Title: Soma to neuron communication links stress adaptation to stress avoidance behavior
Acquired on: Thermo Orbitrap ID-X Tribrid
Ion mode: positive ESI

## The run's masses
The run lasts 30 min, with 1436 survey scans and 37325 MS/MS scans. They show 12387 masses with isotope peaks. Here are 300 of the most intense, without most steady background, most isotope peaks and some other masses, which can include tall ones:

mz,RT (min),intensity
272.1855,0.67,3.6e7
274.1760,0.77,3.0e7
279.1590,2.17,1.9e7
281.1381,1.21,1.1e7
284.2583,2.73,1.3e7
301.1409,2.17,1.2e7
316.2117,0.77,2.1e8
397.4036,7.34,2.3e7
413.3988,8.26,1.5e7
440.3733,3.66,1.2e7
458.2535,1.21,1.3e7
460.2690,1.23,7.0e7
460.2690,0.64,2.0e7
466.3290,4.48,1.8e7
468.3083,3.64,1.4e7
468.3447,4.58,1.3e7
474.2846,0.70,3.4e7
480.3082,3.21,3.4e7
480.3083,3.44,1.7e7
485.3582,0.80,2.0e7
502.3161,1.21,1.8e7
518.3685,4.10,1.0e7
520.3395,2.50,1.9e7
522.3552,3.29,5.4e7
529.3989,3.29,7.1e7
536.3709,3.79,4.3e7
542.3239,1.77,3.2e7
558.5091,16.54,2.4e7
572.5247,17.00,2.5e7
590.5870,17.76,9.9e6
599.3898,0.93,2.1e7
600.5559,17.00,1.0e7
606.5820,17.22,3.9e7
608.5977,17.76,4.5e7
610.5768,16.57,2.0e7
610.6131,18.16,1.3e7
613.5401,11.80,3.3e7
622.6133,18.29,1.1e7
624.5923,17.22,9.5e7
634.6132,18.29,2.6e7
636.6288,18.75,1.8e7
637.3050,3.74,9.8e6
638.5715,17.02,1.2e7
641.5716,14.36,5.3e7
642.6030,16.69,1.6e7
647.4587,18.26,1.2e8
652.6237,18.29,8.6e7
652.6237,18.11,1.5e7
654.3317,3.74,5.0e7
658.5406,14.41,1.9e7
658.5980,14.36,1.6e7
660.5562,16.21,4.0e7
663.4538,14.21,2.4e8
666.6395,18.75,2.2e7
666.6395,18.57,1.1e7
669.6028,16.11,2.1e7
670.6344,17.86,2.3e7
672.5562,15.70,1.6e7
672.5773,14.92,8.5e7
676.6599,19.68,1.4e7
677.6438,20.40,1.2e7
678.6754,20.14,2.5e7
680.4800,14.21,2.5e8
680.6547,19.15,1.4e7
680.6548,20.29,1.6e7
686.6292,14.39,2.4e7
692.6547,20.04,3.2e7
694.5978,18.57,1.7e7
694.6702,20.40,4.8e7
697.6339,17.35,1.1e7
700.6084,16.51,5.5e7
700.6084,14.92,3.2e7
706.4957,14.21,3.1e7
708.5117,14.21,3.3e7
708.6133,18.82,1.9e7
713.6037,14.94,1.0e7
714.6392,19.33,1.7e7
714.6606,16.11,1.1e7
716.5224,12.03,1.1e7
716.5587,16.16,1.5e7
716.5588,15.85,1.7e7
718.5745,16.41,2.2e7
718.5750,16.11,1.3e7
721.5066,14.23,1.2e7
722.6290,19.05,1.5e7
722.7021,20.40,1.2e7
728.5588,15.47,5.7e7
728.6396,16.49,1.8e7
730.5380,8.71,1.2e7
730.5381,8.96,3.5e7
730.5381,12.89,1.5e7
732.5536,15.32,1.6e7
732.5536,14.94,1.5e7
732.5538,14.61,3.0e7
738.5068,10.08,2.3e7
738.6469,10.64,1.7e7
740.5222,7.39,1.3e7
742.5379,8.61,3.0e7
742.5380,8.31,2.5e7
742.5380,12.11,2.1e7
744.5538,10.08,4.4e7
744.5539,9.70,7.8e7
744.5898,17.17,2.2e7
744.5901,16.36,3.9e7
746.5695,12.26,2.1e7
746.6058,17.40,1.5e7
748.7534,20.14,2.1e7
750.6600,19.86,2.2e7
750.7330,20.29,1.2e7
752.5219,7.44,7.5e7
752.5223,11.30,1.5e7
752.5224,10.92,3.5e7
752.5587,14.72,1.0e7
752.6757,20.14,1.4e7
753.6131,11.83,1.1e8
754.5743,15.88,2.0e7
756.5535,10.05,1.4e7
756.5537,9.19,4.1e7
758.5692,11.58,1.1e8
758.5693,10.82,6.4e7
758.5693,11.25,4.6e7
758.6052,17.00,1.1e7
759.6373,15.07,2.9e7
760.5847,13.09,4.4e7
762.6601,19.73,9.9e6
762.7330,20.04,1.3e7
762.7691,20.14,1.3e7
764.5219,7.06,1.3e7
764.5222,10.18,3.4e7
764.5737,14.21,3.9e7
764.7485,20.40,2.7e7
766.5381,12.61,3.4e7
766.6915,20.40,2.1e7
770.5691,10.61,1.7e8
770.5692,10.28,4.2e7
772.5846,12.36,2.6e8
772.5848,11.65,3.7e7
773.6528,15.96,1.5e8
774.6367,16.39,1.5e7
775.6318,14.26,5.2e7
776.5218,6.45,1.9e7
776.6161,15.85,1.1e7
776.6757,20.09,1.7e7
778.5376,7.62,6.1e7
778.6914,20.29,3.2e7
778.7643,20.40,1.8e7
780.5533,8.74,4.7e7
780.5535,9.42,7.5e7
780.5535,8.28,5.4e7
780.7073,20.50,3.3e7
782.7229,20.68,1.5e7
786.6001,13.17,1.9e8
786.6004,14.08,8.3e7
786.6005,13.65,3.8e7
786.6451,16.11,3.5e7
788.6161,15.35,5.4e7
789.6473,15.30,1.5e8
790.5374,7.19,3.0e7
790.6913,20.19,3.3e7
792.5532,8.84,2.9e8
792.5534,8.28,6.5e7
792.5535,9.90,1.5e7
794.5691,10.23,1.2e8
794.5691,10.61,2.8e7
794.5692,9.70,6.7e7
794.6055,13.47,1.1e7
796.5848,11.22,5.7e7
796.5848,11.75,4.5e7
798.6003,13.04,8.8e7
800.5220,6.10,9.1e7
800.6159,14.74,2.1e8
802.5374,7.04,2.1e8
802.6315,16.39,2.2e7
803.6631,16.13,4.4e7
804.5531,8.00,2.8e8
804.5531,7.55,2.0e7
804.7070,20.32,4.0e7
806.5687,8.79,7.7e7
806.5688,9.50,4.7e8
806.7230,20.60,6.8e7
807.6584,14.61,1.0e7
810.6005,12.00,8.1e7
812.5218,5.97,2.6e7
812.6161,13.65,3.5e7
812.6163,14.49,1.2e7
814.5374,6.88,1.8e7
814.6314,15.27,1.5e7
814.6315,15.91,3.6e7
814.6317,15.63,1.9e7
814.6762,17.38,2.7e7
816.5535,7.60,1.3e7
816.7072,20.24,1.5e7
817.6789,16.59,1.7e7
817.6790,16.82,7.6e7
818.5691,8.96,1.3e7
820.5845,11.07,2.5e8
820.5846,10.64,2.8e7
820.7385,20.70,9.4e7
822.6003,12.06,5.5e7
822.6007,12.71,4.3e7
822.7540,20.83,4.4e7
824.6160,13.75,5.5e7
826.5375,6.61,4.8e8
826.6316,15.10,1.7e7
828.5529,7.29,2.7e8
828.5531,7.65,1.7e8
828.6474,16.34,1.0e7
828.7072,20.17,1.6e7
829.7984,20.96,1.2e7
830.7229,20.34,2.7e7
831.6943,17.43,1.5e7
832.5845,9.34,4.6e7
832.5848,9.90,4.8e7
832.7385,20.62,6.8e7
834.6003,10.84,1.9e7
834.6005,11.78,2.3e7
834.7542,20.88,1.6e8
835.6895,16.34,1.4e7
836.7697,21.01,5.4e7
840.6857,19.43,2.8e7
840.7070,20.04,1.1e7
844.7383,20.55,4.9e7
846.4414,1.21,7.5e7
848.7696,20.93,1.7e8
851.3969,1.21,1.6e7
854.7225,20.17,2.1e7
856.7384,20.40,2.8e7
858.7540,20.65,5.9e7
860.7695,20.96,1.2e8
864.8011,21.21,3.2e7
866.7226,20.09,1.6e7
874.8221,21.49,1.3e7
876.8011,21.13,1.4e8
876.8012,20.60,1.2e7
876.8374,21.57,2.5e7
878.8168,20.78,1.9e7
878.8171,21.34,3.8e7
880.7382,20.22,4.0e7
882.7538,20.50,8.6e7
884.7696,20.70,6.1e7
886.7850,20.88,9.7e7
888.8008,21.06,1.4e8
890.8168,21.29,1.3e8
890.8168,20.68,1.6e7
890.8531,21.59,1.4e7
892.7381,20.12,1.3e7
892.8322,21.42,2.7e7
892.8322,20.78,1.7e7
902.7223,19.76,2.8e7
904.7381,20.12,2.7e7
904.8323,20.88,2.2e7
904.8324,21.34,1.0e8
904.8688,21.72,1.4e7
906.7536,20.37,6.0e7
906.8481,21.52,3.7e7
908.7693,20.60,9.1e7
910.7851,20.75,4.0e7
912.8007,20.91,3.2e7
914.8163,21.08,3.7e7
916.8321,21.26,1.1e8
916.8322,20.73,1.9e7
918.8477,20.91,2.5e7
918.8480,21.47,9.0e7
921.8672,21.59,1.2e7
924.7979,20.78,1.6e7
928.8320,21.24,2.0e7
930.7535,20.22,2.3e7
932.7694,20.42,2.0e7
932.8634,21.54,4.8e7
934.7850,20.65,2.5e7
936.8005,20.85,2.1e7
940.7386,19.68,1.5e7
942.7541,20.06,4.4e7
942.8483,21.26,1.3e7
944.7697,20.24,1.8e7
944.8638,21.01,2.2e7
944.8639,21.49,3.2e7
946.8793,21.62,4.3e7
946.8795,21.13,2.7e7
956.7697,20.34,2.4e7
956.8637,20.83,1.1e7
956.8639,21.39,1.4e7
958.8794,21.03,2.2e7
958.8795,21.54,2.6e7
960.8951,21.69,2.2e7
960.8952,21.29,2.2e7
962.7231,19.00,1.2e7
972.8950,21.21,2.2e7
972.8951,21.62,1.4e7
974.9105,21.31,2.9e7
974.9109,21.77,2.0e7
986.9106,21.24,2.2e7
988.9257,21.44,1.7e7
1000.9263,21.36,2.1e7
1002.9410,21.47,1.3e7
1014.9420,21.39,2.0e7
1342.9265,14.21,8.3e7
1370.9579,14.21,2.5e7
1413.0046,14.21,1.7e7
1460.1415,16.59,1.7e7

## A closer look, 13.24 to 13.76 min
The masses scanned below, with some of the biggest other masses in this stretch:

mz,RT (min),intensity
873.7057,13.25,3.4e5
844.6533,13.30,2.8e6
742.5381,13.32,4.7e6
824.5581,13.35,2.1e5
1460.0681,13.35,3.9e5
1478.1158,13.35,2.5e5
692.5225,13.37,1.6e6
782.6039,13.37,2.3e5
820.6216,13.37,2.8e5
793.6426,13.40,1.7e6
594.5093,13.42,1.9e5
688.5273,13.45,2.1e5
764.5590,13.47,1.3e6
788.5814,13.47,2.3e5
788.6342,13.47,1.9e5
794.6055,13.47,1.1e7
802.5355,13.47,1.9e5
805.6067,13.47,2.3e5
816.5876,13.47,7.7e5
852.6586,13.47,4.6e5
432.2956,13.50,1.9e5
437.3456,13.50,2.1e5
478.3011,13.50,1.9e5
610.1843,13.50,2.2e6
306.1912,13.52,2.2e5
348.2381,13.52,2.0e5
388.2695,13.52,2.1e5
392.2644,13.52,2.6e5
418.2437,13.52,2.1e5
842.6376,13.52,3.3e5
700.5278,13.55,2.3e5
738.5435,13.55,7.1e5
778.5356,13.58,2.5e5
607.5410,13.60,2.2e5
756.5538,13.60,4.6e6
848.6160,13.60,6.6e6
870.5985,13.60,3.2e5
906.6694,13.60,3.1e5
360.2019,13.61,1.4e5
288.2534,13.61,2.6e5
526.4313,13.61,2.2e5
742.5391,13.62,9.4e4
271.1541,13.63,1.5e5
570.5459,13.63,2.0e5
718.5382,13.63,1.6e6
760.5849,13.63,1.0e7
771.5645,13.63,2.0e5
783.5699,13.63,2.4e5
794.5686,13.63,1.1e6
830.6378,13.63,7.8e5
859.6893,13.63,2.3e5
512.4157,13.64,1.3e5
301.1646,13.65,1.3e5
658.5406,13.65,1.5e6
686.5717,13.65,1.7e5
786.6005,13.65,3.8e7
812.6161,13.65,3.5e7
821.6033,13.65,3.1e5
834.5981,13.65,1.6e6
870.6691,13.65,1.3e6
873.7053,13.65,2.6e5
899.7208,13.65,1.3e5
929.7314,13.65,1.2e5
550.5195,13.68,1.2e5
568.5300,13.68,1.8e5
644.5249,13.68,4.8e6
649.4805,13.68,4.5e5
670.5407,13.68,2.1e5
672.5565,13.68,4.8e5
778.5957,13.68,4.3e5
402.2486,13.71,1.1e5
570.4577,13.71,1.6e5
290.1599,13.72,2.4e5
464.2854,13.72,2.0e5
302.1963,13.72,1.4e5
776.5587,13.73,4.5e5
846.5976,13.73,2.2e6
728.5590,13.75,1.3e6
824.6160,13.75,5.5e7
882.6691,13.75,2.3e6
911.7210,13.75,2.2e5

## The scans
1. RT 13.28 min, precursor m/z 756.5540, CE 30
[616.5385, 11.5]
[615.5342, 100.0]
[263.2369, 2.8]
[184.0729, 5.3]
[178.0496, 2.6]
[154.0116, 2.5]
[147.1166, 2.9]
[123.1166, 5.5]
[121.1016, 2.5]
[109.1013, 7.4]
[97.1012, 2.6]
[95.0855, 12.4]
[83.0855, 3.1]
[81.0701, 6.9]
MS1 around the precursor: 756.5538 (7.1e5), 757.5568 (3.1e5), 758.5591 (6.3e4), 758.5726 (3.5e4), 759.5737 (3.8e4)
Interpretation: Composition C42H79NO8P+; not identified further.
Annotated peaks: 615.5342: C40H71O4+ | 184.0729: C5H15NO4P+ | 123.1166: C9H15+ | 109.1013: C8H13+ | 95.0855: C7H11+ | 81.0701: C6H9+

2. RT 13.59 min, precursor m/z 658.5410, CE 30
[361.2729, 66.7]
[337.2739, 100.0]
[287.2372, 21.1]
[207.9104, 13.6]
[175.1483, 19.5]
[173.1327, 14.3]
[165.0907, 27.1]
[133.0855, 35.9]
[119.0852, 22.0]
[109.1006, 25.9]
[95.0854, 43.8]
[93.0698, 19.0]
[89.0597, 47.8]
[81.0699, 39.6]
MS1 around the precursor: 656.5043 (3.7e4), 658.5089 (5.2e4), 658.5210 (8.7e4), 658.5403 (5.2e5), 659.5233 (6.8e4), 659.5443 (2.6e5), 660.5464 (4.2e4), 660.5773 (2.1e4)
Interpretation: C41H72NO5+; most likely C41H68O5 as [M+NH4]+. No structure assigned.
Annotated peaks: 361.2729: C23H37O3+ | 337.2739: C21H37O3+ | 287.2372: C20H31O+ | 175.1483: C13H19+ | 173.1327: C13H17+ | 165.0907: C10H13O2+ | 119.0852: C9H11+ | 109.1006: C8H13+ | 95.0854: C7H11+ | 93.0698: C7H9+ | 81.0699: C6H9+

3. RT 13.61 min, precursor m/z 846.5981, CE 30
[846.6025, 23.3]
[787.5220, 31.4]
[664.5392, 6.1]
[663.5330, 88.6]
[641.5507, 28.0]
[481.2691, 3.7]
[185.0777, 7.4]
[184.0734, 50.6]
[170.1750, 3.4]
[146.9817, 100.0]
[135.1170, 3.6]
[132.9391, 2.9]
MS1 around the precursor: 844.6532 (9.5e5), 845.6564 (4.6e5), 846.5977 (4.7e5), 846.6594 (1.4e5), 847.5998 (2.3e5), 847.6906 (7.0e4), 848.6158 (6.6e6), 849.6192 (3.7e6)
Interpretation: Tentative composition C47H86NNaO8P+.
Annotated peaks: 846.6025: precursor | 787.5220: C44H77NaO8P+ (C3H9N lost) | 641.5507: C42H73O4+ | 146.9817: C2H5NaO4P+

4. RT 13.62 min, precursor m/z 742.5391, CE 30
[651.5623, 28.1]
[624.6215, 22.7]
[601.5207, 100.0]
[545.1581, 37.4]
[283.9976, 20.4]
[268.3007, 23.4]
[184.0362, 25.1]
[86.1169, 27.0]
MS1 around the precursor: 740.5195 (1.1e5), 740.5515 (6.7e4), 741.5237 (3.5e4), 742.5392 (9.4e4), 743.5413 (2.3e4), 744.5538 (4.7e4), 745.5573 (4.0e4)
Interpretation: phosphatidylethanolamine; PE 36:3; C41H76NO8P; [M+H]+.
Annotated peaks: 184.0362: C4H11NO5P+

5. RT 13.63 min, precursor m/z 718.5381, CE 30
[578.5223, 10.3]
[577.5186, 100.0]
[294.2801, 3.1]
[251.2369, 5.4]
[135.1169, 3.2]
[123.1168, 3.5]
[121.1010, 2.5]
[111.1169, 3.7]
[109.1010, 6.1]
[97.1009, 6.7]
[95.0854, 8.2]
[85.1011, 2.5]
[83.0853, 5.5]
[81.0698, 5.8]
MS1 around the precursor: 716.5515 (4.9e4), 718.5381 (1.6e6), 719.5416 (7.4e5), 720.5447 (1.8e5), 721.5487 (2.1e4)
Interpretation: [M+H]+ of PE 34:1, C39H76NO8P (rule-based lipid annotation).
Annotated peaks: 577.5186: C37H69O4+ | 251.2369: C17H31O+ | 109.1010: C8H13+ | 97.1009: C7H13+ | 95.0854: C7H11+ | 83.0853: C6H11+ | 81.0698: C6H9+

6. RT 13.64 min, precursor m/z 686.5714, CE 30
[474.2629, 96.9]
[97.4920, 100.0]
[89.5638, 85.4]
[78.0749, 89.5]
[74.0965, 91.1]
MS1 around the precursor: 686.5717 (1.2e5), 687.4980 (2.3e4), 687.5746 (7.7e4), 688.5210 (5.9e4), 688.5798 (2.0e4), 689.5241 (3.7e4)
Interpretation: Tentative composition C43H76NO5+. This scan alone may not settle the call. Some main peaks are unassigned, so the spectrum may be mixed.

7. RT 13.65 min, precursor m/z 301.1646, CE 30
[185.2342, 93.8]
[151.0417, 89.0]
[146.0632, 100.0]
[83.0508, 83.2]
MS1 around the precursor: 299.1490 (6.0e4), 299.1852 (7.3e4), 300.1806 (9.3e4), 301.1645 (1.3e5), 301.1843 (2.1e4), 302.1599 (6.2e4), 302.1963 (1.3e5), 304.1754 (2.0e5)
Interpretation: Tentative composition C15H25O6+. This ion alone may not settle the call. Some main peaks are unassigned, so the spectrum may be mixed.

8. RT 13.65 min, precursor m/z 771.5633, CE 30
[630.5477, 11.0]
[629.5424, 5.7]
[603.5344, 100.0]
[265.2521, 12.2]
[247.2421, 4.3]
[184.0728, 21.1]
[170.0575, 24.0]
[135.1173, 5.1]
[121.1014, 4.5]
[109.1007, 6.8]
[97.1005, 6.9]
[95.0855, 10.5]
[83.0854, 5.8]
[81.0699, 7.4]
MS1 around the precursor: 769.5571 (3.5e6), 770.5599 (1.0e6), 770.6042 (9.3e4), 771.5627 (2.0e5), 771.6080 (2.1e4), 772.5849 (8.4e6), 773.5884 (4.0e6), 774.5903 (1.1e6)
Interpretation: Tentative composition C42H80N2O8P+. This ion alone may not settle the call.
Annotated peaks: 603.5344: C39H71O4+ | 265.2521: C18H33O+ | 247.2421: C18H31+ | 184.0728: C5H15NO4P+ | 170.0575: C4H13NO4P+ | 135.1173: C10H15+ | 121.1014: C9H13+ | 109.1007: C8H13+ | 97.1005: C7H13+ | 95.0855: C7H11+ | 83.0854: C6H11+ | 81.0699: C6H9+

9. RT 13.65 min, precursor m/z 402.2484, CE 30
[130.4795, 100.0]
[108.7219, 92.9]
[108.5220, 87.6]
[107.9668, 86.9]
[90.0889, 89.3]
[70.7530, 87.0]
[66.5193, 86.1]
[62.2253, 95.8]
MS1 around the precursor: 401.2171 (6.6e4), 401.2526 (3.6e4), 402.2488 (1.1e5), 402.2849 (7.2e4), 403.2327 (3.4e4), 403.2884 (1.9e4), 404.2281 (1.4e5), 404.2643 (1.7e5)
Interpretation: Tentative composition C20H36NO7+. This ion alone may not settle the call. Some main peaks are unassigned, so the spectrum may be mixed.

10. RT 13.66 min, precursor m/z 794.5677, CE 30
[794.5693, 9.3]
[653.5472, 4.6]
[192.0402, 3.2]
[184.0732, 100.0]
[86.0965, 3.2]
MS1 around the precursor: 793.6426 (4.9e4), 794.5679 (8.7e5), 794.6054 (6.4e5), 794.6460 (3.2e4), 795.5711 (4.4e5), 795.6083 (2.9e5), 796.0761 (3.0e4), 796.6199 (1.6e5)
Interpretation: C45H81NO8P+; most likely C45H80NO8P as [M+H]+. No structure assigned.
Annotated peaks: 794.5693: precursor | 184.0732: C5H15NO4P+

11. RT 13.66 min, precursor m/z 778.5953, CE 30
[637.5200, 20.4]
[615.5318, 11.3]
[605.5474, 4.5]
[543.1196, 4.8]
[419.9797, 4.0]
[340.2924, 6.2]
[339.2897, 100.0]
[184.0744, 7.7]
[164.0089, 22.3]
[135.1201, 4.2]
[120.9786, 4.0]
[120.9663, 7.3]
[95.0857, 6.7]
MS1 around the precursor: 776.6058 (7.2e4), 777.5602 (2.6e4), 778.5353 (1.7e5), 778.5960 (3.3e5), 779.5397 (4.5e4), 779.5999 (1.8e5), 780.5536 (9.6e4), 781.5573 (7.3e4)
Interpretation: Tentative composition C42H85NO9P+.
Annotated peaks: 615.5318: C40H71O4+ | 339.2897: C21H39O3+ | 95.0857: C7H11+

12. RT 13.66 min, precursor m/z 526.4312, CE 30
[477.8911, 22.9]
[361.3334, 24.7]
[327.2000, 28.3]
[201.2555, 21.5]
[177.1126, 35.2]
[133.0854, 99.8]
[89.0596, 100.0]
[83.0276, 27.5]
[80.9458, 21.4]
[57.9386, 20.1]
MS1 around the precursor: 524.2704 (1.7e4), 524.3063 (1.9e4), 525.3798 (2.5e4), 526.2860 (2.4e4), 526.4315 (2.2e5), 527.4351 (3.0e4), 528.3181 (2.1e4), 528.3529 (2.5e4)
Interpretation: Composition C27H60NO8+; not identified further. Class: Organooxygen compounds.
Annotated peaks: 361.3334: C24H43NO+• | 327.2000: C14H31O8+

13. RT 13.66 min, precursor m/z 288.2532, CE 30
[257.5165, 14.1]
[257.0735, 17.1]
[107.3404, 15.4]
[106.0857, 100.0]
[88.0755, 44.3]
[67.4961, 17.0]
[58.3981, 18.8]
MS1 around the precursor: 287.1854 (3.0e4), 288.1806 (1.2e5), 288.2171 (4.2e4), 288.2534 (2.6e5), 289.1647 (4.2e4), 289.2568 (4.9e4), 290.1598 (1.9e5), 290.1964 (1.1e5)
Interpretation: C16H34NO3+; most likely C16H33NO3 as [M+H]+. No structure assigned.
Annotated peaks: 106.0857: C4H12NO2+ | 88.0755: C4H10NO+
Candidates for C16H33NO3 [M+H]+, with the chance of each: Lauryl diethanolamide, CCCCCCCCCCCC(=O)N(CCO)CCO, p=0.32 | not listed, p=0.68

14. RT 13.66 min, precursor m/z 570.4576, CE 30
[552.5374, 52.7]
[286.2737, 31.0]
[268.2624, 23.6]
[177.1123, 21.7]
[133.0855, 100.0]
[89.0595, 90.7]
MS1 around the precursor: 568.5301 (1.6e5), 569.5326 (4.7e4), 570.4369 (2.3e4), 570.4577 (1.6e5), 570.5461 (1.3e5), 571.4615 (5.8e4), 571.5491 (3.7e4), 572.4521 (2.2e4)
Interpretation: Composition C29H64NO9+; not identified further. Class: Organooxygen compounds.
Annotated peaks: 286.2737: C17H36NO2+ | 268.2624: C17H34NO+ | 177.1123: C8H17O4+ | 133.0855: C6H13O3+ | 89.0595: C4H9O2+

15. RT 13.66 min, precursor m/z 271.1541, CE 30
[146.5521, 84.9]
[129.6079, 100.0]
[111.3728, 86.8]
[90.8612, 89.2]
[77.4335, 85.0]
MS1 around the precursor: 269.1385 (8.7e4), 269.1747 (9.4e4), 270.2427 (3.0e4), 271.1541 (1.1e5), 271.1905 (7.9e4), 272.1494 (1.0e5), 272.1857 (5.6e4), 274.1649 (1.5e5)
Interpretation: Tentative composition C14H23O5+. This ion alone may not settle the call. Some main peaks are unassigned, so the spectrum may be mixed.

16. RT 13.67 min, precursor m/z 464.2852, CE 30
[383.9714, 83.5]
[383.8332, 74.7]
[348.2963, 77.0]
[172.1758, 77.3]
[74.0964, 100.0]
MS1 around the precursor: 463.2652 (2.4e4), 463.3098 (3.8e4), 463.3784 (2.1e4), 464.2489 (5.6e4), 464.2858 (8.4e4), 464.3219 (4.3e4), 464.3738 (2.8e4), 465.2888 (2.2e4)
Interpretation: Tentative composition C22H42NO9+. This ion alone may not settle the call. Some main peaks are unassigned, so the spectrum may be mixed. The spectrum may be mixed.

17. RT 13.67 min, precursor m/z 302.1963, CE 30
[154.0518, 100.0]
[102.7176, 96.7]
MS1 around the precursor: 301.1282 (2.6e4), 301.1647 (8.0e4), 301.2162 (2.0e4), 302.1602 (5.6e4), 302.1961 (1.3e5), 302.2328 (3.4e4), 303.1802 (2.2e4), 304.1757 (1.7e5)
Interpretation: Tentative composition C15H28NO5+. This scan alone may not settle the call. Some main peaks are unassigned, so the spectrum may be mixed.

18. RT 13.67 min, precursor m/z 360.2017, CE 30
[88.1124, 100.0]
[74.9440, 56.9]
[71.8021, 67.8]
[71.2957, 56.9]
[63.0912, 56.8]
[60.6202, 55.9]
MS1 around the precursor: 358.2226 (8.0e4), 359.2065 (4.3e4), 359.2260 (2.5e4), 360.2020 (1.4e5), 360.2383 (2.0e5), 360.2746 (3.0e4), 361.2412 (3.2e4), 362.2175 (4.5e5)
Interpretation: Tentative composition C17H30NO7+. This ion alone may not settle the call. Some main peaks are unassigned, so the spectrum may be mixed. The spectrum may be mixed.

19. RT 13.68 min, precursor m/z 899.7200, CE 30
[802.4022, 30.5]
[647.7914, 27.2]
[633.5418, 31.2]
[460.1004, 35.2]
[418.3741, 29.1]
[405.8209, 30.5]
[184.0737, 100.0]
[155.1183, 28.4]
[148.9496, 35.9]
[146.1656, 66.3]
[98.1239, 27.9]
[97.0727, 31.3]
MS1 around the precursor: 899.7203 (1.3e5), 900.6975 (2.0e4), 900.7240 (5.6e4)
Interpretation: Tentative composition C51H100N2O8P+. This scan alone may not settle the call.

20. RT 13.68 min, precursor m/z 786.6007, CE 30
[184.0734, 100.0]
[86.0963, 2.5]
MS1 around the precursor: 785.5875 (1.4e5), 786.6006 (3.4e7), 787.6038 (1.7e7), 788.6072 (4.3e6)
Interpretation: Composition C44H85NO8P+; not identified further.
Annotated peaks: 184.0734: C5H15NO4P+

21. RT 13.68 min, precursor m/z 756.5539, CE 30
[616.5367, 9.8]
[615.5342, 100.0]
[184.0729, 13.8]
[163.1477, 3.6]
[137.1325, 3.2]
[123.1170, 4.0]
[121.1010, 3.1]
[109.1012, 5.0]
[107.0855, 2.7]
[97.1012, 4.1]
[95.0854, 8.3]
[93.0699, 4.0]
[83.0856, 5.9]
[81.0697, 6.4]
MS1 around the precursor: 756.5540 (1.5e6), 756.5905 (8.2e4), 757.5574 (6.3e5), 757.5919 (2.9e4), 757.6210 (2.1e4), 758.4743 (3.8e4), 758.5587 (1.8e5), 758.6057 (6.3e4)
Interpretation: Composition C42H79NO8P+; not identified further. Class: Glycerophospholipids.
Annotated peaks: 615.5342: C40H71O4+ | 184.0729: C5H15NO4P+ | 109.1012: C8H13+ | 97.1012: C7H13+ | 95.0854: C7H11+ | 83.0856: C6H11+ | 81.0697: C6H9+

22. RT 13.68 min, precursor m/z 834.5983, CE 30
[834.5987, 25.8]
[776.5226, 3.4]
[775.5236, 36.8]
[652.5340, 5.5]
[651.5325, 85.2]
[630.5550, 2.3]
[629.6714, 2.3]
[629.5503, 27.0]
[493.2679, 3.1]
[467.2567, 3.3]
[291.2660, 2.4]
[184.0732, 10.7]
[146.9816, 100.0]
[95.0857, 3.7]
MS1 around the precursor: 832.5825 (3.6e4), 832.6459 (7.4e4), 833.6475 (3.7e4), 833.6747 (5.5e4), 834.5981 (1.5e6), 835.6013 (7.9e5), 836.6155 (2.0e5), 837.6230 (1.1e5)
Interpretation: Tentative composition C46H86NNaO8P+.
Annotated peaks: 834.5987: precursor | 775.5236: C43H77NaO8P+ (C3H9N lost) | 629.5503: C41H73O4+ | 146.9816: C2H5NaO4P+

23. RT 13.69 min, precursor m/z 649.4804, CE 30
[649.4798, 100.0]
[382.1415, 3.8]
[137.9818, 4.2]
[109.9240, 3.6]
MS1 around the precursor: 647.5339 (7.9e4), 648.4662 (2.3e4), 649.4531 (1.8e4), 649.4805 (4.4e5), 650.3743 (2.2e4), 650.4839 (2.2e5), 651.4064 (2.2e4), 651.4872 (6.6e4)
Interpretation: Composition C40H66NaO5+; not identified further. This ion alone may not settle the call.

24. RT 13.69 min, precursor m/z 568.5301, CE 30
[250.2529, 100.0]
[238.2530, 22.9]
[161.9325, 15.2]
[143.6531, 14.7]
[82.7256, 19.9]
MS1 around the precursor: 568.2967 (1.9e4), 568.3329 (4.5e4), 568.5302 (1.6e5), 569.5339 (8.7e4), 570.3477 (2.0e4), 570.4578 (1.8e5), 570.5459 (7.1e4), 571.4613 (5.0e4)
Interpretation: Probably Cer 35:1;O3, C35H69NO4, as [M+H]+.
Annotated peaks: 250.2529: C17H32N+ | 238.2530: C16H32N+

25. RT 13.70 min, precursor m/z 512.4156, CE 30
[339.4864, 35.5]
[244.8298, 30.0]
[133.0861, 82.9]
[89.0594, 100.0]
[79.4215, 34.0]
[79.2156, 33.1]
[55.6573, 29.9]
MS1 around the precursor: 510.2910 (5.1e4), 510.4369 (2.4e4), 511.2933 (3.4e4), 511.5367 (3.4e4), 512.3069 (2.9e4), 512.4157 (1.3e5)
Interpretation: Tentative composition C26H58NO8+.
Annotated peaks: 133.0861: C6H13O3+ | 89.0594: C4H9O2+
Candidates for C26H54O8 [M+NH4]+, with the chance of each: Dodecylheptaglycol, CCCCCCCCCCCCOCCOCCOCCOCCOCCOCCOCCO, p=0.26 | CCCCCCOCCOCCOCCOCCOCCOCCOCCOCCCCCC, p=0.03 | not listed, p=0.71

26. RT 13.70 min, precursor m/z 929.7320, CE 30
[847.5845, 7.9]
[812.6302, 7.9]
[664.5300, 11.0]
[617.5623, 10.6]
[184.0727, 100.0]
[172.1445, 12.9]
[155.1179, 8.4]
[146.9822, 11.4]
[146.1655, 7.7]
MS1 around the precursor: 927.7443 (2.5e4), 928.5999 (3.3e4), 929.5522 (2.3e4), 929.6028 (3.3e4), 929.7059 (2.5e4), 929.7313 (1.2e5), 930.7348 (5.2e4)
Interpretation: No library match. No confident formula. Low-mass fragments fit 172.1445 C8H18N3O+, 155.1179 C8H15N2O+.

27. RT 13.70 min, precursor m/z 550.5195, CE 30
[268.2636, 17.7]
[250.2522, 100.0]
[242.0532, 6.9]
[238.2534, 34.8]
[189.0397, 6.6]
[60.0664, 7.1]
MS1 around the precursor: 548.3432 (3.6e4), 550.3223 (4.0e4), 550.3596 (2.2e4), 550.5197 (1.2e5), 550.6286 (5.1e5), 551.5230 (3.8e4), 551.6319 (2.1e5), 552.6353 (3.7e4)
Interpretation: A weak lead: Cer 35:2;O2, C35H67NO3, [M+H]+. The spectrum may be mixed.
Annotated peaks: 268.2636: C17H34NO+ | 250.2522: C17H32N+ | 238.2534: C16H32N+

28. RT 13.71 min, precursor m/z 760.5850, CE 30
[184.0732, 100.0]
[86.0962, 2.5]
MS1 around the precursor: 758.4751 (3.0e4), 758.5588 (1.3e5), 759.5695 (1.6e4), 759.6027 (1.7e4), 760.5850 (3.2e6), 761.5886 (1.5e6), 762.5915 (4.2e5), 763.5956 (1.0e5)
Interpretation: C42H83NO8P+; most likely C42H82NO8P as [M+H]+. No structure assigned. Class: Glycerophospholipids.
Annotated peaks: 184.0732: C5H15NO4P+

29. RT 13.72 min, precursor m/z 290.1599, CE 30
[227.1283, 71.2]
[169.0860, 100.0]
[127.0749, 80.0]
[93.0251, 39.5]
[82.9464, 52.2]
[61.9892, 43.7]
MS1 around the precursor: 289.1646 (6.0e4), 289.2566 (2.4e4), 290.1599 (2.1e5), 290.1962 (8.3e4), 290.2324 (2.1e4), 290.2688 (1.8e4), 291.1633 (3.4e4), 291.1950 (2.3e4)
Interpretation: C13H24NO6+; most likely C13H20O6 as [M+NH4]+. No structure assigned.
Annotated peaks: 227.1283: C12H19O4+ (CH5NO2 lost) | 169.0860: C9H13O3+ | 127.0749: C7H11O2+

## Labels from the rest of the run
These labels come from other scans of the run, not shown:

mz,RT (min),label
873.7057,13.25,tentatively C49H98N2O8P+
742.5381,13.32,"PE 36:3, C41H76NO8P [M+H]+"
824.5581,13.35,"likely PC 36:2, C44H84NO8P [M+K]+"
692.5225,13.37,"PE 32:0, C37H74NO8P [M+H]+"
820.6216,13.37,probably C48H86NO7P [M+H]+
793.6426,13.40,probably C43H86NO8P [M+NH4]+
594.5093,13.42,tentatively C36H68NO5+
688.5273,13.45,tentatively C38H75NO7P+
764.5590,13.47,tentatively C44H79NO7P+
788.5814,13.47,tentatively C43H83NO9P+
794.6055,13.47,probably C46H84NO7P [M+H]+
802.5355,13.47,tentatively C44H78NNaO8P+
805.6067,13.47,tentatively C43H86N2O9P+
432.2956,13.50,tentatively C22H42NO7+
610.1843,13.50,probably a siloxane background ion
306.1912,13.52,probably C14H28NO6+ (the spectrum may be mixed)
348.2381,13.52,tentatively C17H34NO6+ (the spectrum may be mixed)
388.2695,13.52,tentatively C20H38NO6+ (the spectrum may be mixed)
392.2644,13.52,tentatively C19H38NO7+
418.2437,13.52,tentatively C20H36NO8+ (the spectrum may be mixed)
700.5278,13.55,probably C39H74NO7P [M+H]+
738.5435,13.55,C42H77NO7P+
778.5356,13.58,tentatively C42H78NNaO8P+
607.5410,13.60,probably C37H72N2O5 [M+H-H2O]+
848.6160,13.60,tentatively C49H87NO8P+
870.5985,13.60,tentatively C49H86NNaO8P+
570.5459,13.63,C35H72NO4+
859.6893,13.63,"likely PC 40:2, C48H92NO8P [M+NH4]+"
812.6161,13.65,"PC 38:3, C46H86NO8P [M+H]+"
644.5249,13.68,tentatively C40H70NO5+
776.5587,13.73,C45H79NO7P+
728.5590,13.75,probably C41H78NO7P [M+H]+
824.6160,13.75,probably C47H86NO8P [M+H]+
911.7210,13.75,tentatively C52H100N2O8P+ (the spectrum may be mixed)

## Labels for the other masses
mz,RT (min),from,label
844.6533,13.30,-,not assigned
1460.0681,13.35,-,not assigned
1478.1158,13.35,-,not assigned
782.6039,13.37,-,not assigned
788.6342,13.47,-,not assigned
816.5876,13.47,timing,probably [M+Na]+ of the molecule that gives 794.6055 (C46H84NO7P)
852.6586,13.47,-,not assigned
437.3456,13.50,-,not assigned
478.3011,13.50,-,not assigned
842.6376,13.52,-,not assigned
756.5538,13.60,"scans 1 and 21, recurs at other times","C42H79NO8P+ (perhaps background, or a peak's tail)"
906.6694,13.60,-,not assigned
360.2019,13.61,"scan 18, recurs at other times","tentatively C17H30NO7+ (the spectrum may be mixed) (perhaps background, or a peak's tail)"
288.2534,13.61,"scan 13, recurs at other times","probably C16H33NO3 [M+H]+ (perhaps background, or a peak's tail)"
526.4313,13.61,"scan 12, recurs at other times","C27H60NO8+ (perhaps background, or a peak's tail)"
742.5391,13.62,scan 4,"PE 36:3, C41H76NO8P [M+H]+"
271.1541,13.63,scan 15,tentatively C14H23O5+ (the spectrum may be mixed)
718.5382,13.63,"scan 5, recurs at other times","PE 34:1, C39H76NO8P [M+H]+ (perhaps background, or a peak's tail)"
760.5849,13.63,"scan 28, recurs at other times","probably C42H82NO8P [M+H]+ (perhaps background, or a peak's tail)"
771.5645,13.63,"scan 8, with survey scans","probably an isotope peak of 768.5536, and not the ion that its scan alone suggests"
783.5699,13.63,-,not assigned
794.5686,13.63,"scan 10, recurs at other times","probably C45H80NO8P [M+H]+ (perhaps background, or a peak's tail)"
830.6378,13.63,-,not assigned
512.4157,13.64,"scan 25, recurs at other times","tentatively C26H58NO8+ (perhaps background, or a peak's tail)"
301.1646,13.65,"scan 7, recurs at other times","tentatively C15H25O6+ (the spectrum may be mixed) (perhaps background, or a peak's tail)"
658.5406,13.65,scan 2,probably C41H68O5 [M+NH4]+
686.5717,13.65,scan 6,tentatively C43H76NO5+ (the spectrum may be mixed)
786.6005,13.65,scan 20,C44H85NO8P+
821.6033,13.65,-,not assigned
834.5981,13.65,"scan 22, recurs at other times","tentatively C46H86NNaO8P+ (perhaps background, or a peak's tail)"
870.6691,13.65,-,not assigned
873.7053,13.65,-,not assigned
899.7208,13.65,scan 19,tentatively C51H100N2O8P+
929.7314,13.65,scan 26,not assigned
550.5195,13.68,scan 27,"tentatively Cer 35:2;O2, C35H67NO3 [M+H]+ (the spectrum may be mixed)"
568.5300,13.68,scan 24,"likely Cer 35:1;O3, C35H69NO4 [M+H]+"
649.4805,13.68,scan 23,probably C40H66NaO5+
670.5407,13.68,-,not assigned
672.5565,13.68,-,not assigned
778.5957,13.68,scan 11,tentatively C42H85NO9P+
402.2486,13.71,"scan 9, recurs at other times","tentatively C20H36NO7+ (the spectrum may be mixed) (perhaps background, or a peak's tail)"
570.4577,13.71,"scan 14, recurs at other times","C29H64NO9+ (perhaps background, or a peak's tail)"
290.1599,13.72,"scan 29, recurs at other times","probably C13H20O6 [M+NH4]+ (perhaps background, or a peak's tail)"
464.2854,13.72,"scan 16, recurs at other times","tentatively C22H42NO9+ (the spectrum may be mixed) (perhaps background, or a peak's tail)"
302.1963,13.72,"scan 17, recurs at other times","tentatively C15H28NO5+ (the spectrum may be mixed) (perhaps background, or a peak's tail)"
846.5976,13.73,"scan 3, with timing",probably [M+Na]+ of the molecule that gives 824.6160 (C47H86NO8P)
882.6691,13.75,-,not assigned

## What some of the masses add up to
- At 13.47 min, 2 masses probably come from one molecule, C46H84NO7P: 794.6055 [M+H]+ and 816.5876 [M+Na]+.
- At 13.75 min, 2 masses probably come from one molecule, C47H86NO8P: 824.6160 [M+H]+ and 846.5976 [M+Na]+.